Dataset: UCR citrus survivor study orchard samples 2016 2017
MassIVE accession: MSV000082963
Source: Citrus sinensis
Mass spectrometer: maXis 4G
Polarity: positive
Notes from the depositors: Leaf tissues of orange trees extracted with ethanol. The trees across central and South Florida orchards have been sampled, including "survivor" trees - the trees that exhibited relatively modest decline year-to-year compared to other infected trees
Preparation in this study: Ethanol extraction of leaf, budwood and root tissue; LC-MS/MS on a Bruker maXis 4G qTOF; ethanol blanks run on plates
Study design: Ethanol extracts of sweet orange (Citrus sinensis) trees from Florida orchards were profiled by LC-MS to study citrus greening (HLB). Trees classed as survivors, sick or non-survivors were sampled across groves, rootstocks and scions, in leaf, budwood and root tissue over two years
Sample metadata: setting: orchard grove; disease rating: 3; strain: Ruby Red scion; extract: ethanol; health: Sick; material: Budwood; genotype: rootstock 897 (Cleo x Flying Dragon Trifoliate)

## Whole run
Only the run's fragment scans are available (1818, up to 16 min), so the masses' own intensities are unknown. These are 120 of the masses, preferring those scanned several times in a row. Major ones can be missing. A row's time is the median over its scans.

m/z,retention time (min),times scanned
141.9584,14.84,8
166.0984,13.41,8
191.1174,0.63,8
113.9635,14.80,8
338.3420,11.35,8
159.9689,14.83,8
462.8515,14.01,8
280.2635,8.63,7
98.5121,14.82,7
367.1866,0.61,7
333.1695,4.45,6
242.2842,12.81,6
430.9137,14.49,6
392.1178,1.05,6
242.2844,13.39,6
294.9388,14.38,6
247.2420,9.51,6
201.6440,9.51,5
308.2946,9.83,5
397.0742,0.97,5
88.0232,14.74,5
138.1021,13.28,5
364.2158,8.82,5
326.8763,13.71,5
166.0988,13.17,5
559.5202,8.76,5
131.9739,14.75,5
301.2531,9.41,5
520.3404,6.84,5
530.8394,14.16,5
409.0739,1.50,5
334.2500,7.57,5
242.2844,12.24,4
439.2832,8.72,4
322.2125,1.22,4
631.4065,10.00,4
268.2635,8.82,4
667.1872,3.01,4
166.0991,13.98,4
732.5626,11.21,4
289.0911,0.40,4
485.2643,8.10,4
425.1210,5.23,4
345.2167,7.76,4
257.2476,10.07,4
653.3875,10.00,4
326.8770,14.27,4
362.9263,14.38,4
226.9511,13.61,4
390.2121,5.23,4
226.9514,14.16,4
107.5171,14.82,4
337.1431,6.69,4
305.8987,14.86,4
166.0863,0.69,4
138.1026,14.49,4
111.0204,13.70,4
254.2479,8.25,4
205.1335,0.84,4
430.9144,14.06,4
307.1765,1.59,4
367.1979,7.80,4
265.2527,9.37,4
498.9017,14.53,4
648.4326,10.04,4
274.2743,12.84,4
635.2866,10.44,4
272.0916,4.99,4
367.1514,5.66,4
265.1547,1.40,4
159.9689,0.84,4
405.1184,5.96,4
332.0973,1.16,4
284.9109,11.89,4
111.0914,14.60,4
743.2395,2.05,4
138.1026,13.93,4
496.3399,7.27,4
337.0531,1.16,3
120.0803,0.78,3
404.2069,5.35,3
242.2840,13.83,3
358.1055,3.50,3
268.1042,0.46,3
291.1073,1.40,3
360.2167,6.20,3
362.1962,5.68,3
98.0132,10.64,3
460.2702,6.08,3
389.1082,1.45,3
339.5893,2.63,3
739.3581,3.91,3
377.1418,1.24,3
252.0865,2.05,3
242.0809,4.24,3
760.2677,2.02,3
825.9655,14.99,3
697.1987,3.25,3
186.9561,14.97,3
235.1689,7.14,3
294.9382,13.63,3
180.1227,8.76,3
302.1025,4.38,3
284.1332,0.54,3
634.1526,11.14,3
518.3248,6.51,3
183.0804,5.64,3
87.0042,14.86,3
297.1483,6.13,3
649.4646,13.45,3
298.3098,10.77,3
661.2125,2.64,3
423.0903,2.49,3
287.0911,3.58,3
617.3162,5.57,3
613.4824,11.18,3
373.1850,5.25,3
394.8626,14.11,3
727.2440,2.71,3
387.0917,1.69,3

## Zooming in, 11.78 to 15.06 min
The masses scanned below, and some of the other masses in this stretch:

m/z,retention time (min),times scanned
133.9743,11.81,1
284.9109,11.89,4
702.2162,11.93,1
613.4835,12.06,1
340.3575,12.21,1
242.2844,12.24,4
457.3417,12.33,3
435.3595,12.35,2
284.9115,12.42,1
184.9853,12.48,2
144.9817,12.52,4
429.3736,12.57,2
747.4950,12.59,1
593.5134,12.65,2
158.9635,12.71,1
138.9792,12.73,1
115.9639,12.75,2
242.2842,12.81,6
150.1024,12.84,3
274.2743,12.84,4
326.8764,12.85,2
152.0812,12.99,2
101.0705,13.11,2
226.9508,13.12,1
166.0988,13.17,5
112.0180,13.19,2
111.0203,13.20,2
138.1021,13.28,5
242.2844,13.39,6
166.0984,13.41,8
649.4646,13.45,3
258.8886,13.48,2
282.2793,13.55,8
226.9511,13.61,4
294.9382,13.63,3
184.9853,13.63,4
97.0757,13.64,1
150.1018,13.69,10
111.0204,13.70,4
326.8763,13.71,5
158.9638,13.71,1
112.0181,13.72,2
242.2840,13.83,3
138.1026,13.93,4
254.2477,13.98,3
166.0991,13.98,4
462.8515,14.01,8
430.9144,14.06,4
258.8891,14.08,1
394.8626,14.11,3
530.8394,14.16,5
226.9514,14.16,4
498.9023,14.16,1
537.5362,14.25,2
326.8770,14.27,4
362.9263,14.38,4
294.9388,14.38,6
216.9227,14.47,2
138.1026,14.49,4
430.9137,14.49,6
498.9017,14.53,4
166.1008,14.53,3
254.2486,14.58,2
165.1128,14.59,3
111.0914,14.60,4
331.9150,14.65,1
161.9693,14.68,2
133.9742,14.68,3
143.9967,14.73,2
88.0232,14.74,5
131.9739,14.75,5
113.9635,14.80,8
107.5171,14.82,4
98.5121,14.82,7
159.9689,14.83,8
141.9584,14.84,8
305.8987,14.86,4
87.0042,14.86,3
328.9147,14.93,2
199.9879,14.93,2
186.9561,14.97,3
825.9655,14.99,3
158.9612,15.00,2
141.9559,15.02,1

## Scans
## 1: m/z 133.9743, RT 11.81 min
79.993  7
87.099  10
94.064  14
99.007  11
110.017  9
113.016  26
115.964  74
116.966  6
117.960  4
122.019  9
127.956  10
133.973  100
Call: Likely inorganic or metal-containing ion. A better scan would help confirm this. Estimated probability 0.78.

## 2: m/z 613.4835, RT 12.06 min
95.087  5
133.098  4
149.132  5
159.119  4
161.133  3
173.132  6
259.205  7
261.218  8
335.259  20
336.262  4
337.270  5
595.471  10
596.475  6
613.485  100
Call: Likely formula C39H64O5 ([M+H]+, ion C39H65O5+). Estimated probability 0.96.
Peaks: 149.132 C11H17+ | 161.133 C12H17+ | 173.132 C13H17+ | 259.205 C18H27O+ | 335.259 C21H35O3+ | 595.471 C39H63O4+ (H2O lost) | 613.485 C39H65O5+ precursor

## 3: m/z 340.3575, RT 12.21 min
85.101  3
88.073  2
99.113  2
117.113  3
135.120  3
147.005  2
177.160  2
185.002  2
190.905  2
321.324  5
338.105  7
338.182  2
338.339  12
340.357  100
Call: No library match. Formula: undetermined. Low-mass fragments fit 117.113 C4H13N4+, 85.101 C6H13+.

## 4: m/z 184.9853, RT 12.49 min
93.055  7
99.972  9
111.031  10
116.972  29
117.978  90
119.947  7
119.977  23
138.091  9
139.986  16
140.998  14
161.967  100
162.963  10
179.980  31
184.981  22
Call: Likely inorganic or metal-containing ion. Estimated probability 0.80.

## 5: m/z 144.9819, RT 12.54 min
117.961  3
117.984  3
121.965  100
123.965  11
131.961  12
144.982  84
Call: Likely inorganic or metal-containing ion. Estimated probability 0.80.

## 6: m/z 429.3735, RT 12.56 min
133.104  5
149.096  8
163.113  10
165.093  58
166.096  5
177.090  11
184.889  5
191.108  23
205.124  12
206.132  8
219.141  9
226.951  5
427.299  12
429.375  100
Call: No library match. Formula: undetermined. Low-mass fragments fit 149.096 C10H13O+.

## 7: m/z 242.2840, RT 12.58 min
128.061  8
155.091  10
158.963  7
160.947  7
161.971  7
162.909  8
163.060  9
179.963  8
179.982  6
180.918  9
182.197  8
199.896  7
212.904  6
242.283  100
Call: Tentative composition C16H36N+.

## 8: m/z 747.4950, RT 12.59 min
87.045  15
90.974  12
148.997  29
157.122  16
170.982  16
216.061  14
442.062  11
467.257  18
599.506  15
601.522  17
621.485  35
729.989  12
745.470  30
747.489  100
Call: Tentative composition C41H73NaO8P+. This spectrum alone may not be enough to confirm it.

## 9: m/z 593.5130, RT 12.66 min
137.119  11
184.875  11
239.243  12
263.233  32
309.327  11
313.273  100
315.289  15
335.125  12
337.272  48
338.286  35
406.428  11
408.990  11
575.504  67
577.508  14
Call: Likely formula C37H68O5 ([M+H]+, ion C37H69O5+). Estimated probability 0.96.
Peaks: 313.273 C19H37O3+ | 315.289 C19H39O3+ | 337.272 C21H37O3+ | 575.504 C37H67O4+ (H2O lost)

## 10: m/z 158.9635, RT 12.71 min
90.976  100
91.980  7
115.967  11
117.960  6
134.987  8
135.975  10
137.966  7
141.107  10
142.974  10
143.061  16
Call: Likely salt cluster ion. Estimated probability 0.65.

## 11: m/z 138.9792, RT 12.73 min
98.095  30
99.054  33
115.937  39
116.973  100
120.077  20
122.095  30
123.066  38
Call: Likely inorganic or metal-containing ion. A better scan would help confirm this. Estimated probability 0.63.

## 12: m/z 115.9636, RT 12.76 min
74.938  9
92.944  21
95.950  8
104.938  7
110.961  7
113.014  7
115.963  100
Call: Likely inorganic or metal-containing ion. Estimated probability 0.80.

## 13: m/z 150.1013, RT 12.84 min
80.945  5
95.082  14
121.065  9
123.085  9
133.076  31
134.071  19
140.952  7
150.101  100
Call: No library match. Formula: undetermined. Neutral losses: NH3 to 133.076. Low-mass fragments fit 134.071 C7H8N3+, 133.076 C8H9N2+.

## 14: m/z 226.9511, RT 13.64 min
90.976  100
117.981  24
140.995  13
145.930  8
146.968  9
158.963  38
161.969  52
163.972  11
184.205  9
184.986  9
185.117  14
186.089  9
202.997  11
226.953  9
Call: Likely salt cluster ion. Estimated probability 0.65.

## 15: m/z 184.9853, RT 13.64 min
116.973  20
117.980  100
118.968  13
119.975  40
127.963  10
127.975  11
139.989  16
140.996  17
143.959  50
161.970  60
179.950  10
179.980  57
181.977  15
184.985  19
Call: Likely inorganic or metal-containing ion. Estimated probability 0.80.

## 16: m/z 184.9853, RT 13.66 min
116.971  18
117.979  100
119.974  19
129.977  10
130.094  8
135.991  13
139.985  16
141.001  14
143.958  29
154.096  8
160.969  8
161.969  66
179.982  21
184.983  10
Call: Likely inorganic or metal-containing ion. Estimated probability 0.80.

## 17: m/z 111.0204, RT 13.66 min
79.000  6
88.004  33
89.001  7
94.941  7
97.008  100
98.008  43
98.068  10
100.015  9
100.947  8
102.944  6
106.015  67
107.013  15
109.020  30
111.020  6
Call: Tentative composition C2H8O3P+. A better scan would help confirm this. Some main peaks are unassigned, so the spectrum may be mixed.

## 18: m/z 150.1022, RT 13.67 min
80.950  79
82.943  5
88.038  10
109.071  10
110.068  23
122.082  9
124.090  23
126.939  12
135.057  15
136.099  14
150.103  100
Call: Composition C8H12N3+; not identified further. A better scan would help confirm this.

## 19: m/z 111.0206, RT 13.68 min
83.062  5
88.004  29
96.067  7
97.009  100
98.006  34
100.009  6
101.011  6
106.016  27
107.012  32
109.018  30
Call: Tentative composition C2H8O3P+. A better scan would help confirm this. Some main peaks are unassigned, so the spectrum may be mixed.

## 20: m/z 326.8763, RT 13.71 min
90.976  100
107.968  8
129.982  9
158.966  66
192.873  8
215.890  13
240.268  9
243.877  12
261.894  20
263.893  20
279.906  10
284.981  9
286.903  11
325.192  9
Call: Likely inorganic or metal-containing ion. Estimated probability 0.65.

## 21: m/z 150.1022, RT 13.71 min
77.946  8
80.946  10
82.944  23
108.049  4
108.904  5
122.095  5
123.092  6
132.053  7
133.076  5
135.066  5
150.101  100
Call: Tentative composition C8H12N3+. A better scan would help confirm this.

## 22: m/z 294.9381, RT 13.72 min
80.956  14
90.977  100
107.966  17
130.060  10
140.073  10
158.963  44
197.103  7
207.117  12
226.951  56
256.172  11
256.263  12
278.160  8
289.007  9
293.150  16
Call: Likely salt cluster ion. Estimated probability 0.80.

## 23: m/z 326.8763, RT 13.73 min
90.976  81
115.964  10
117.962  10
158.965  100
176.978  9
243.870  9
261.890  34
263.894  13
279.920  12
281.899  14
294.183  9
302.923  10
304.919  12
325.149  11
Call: Likely inorganic or metal-containing ion. Estimated probability 0.65.

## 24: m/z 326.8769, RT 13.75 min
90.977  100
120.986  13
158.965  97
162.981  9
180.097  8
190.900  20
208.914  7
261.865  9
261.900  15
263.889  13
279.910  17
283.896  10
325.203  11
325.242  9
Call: Likely inorganic or metal-containing ion. Estimated probability 0.65.

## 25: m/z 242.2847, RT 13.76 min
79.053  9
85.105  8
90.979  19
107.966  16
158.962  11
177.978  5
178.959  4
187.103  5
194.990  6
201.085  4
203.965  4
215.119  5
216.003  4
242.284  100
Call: Composition C16H36N+; not identified further. A better scan would help confirm this.

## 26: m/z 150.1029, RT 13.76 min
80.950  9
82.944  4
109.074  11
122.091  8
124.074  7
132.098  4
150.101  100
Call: Composition C8H12N3+; not identified further. A better scan would help confirm this.

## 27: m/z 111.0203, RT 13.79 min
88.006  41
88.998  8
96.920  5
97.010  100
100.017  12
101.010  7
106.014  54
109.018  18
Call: Tentative composition C2H8O3P+. A better scan would help confirm this. Some main peaks are unassigned, so the spectrum may be mixed.

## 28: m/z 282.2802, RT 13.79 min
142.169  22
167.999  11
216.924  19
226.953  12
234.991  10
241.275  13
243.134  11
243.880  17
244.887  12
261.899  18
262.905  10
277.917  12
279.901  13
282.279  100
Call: Tentative composition C18H36NO+. A better scan would help confirm this.

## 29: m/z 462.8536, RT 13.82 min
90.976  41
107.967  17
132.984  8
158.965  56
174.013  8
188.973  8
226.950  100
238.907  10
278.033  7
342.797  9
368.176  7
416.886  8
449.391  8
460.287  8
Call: Likely inorganic or metal-containing ion. Estimated probability 0.65.

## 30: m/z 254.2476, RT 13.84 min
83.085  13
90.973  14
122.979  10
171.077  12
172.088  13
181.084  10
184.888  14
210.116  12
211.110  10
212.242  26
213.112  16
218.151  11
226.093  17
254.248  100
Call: Tentative composition C16H32NO+. A better scan would help confirm this. Some main peaks are unassigned, so the spectrum may be mixed.

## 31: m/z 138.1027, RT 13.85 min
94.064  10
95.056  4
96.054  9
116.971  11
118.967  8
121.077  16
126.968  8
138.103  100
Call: Tentative composition C7H12N3+. A better scan would help confirm this.

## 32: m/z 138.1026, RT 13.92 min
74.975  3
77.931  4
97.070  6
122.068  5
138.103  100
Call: Likely formula C7H11N3 ([M+H]+, ion C7H12N3+).

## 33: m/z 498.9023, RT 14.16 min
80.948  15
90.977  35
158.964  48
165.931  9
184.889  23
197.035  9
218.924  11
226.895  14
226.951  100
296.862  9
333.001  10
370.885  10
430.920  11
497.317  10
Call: Likely salt cluster ion. Estimated probability 0.65.

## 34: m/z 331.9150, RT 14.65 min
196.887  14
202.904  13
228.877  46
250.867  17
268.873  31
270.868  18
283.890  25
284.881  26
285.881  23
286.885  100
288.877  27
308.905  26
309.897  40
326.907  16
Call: Likely inorganic or metal-containing ion. Estimated probability 0.65.

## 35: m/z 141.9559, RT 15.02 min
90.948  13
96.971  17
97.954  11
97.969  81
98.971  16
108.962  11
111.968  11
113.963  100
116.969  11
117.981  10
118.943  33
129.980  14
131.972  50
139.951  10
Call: Likely inorganic or metal-containing ion. Estimated probability 0.65.

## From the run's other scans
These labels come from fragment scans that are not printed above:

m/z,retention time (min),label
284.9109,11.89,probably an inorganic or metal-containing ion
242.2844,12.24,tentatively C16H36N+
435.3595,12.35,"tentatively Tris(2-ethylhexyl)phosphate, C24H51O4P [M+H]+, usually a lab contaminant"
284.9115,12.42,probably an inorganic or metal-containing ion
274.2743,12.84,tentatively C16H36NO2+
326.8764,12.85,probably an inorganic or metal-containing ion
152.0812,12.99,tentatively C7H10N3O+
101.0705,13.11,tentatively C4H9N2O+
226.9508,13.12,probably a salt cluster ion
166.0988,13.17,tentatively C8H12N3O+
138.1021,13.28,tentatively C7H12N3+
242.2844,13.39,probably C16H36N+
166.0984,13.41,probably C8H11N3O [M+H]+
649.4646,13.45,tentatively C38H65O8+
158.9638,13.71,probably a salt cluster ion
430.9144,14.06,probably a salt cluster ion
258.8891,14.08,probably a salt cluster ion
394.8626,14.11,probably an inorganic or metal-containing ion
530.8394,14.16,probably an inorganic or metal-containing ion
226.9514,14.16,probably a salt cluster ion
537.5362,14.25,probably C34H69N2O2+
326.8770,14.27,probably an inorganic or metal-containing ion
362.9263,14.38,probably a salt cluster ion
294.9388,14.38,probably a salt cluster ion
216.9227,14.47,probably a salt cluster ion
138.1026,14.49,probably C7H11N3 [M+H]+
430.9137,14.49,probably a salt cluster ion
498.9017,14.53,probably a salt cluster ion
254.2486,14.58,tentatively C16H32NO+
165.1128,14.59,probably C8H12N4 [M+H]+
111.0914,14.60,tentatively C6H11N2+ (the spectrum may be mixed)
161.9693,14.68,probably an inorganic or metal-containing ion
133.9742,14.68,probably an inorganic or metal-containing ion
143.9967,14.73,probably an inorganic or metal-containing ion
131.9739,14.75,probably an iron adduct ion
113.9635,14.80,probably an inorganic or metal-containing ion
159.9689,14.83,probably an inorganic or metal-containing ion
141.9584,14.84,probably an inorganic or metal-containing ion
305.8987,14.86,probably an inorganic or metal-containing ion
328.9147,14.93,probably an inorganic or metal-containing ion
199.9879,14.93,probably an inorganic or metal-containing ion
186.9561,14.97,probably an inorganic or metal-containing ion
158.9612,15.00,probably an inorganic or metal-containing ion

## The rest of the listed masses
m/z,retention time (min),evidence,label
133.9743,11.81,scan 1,probably an inorganic or metal-containing ion
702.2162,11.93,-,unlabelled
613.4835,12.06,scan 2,probably C39H64O5 [M+H]+
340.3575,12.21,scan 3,unlabelled
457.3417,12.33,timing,"probably [M+Na]+ of the molecule that gives 435.3595 (tentatively Tris(2-ethylhexyl)phosphate), usually a lab contaminant"
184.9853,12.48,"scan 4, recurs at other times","probably an inorganic or metal-containing ion (perhaps background, or a peak's tail)"
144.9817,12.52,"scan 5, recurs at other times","probably an inorganic or metal-containing ion (perhaps background, or a peak's tail)"
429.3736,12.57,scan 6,unlabelled
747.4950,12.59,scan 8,tentatively C41H73NaO8P+
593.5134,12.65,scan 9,probably C37H68O5 [M+H]+
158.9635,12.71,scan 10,probably a salt cluster ion
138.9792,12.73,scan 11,probably an inorganic or metal-containing ion
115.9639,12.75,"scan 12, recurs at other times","probably an inorganic or metal-containing ion (perhaps background, or a peak's tail)"
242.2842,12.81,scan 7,tentatively C16H36N+
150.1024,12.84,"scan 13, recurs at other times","unlabelled (perhaps background, or a peak's tail)"
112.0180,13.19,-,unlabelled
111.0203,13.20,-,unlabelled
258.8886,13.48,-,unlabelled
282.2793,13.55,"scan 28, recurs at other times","tentatively C18H36NO+ (perhaps background, or a peak's tail)"
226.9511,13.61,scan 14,probably a salt cluster ion
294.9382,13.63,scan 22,probably a salt cluster ion
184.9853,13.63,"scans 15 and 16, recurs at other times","probably an inorganic or metal-containing ion (perhaps background, or a peak's tail)"
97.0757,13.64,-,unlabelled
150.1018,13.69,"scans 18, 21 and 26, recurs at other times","probably C8H12N3+ (perhaps background, or a peak's tail)"
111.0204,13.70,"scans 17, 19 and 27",tentatively C2H8O3P+ (the spectrum may be mixed)
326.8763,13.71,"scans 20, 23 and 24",probably an inorganic or metal-containing ion
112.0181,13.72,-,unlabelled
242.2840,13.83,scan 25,probably C16H36N+
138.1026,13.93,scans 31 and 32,probably C7H11N3 [M+H]+
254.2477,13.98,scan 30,tentatively C16H32NO+ (the spectrum may be mixed)
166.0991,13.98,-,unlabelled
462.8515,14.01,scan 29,probably an inorganic or metal-containing ion
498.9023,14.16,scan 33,probably a salt cluster ion
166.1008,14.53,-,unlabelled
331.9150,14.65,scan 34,probably an inorganic or metal-containing ion
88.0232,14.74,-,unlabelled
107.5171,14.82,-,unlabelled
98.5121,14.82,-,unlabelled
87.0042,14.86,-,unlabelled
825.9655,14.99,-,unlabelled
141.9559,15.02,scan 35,probably an inorganic or metal-containing ion

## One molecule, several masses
- At 12.35 min, 2 masses probably come from one molecule, tentatively Tris(2-ethylhexyl)phosphate (C24H51O4P), usually a lab contaminant: 435.3595 [M+H]+ and 457.3417 [M+Na]+.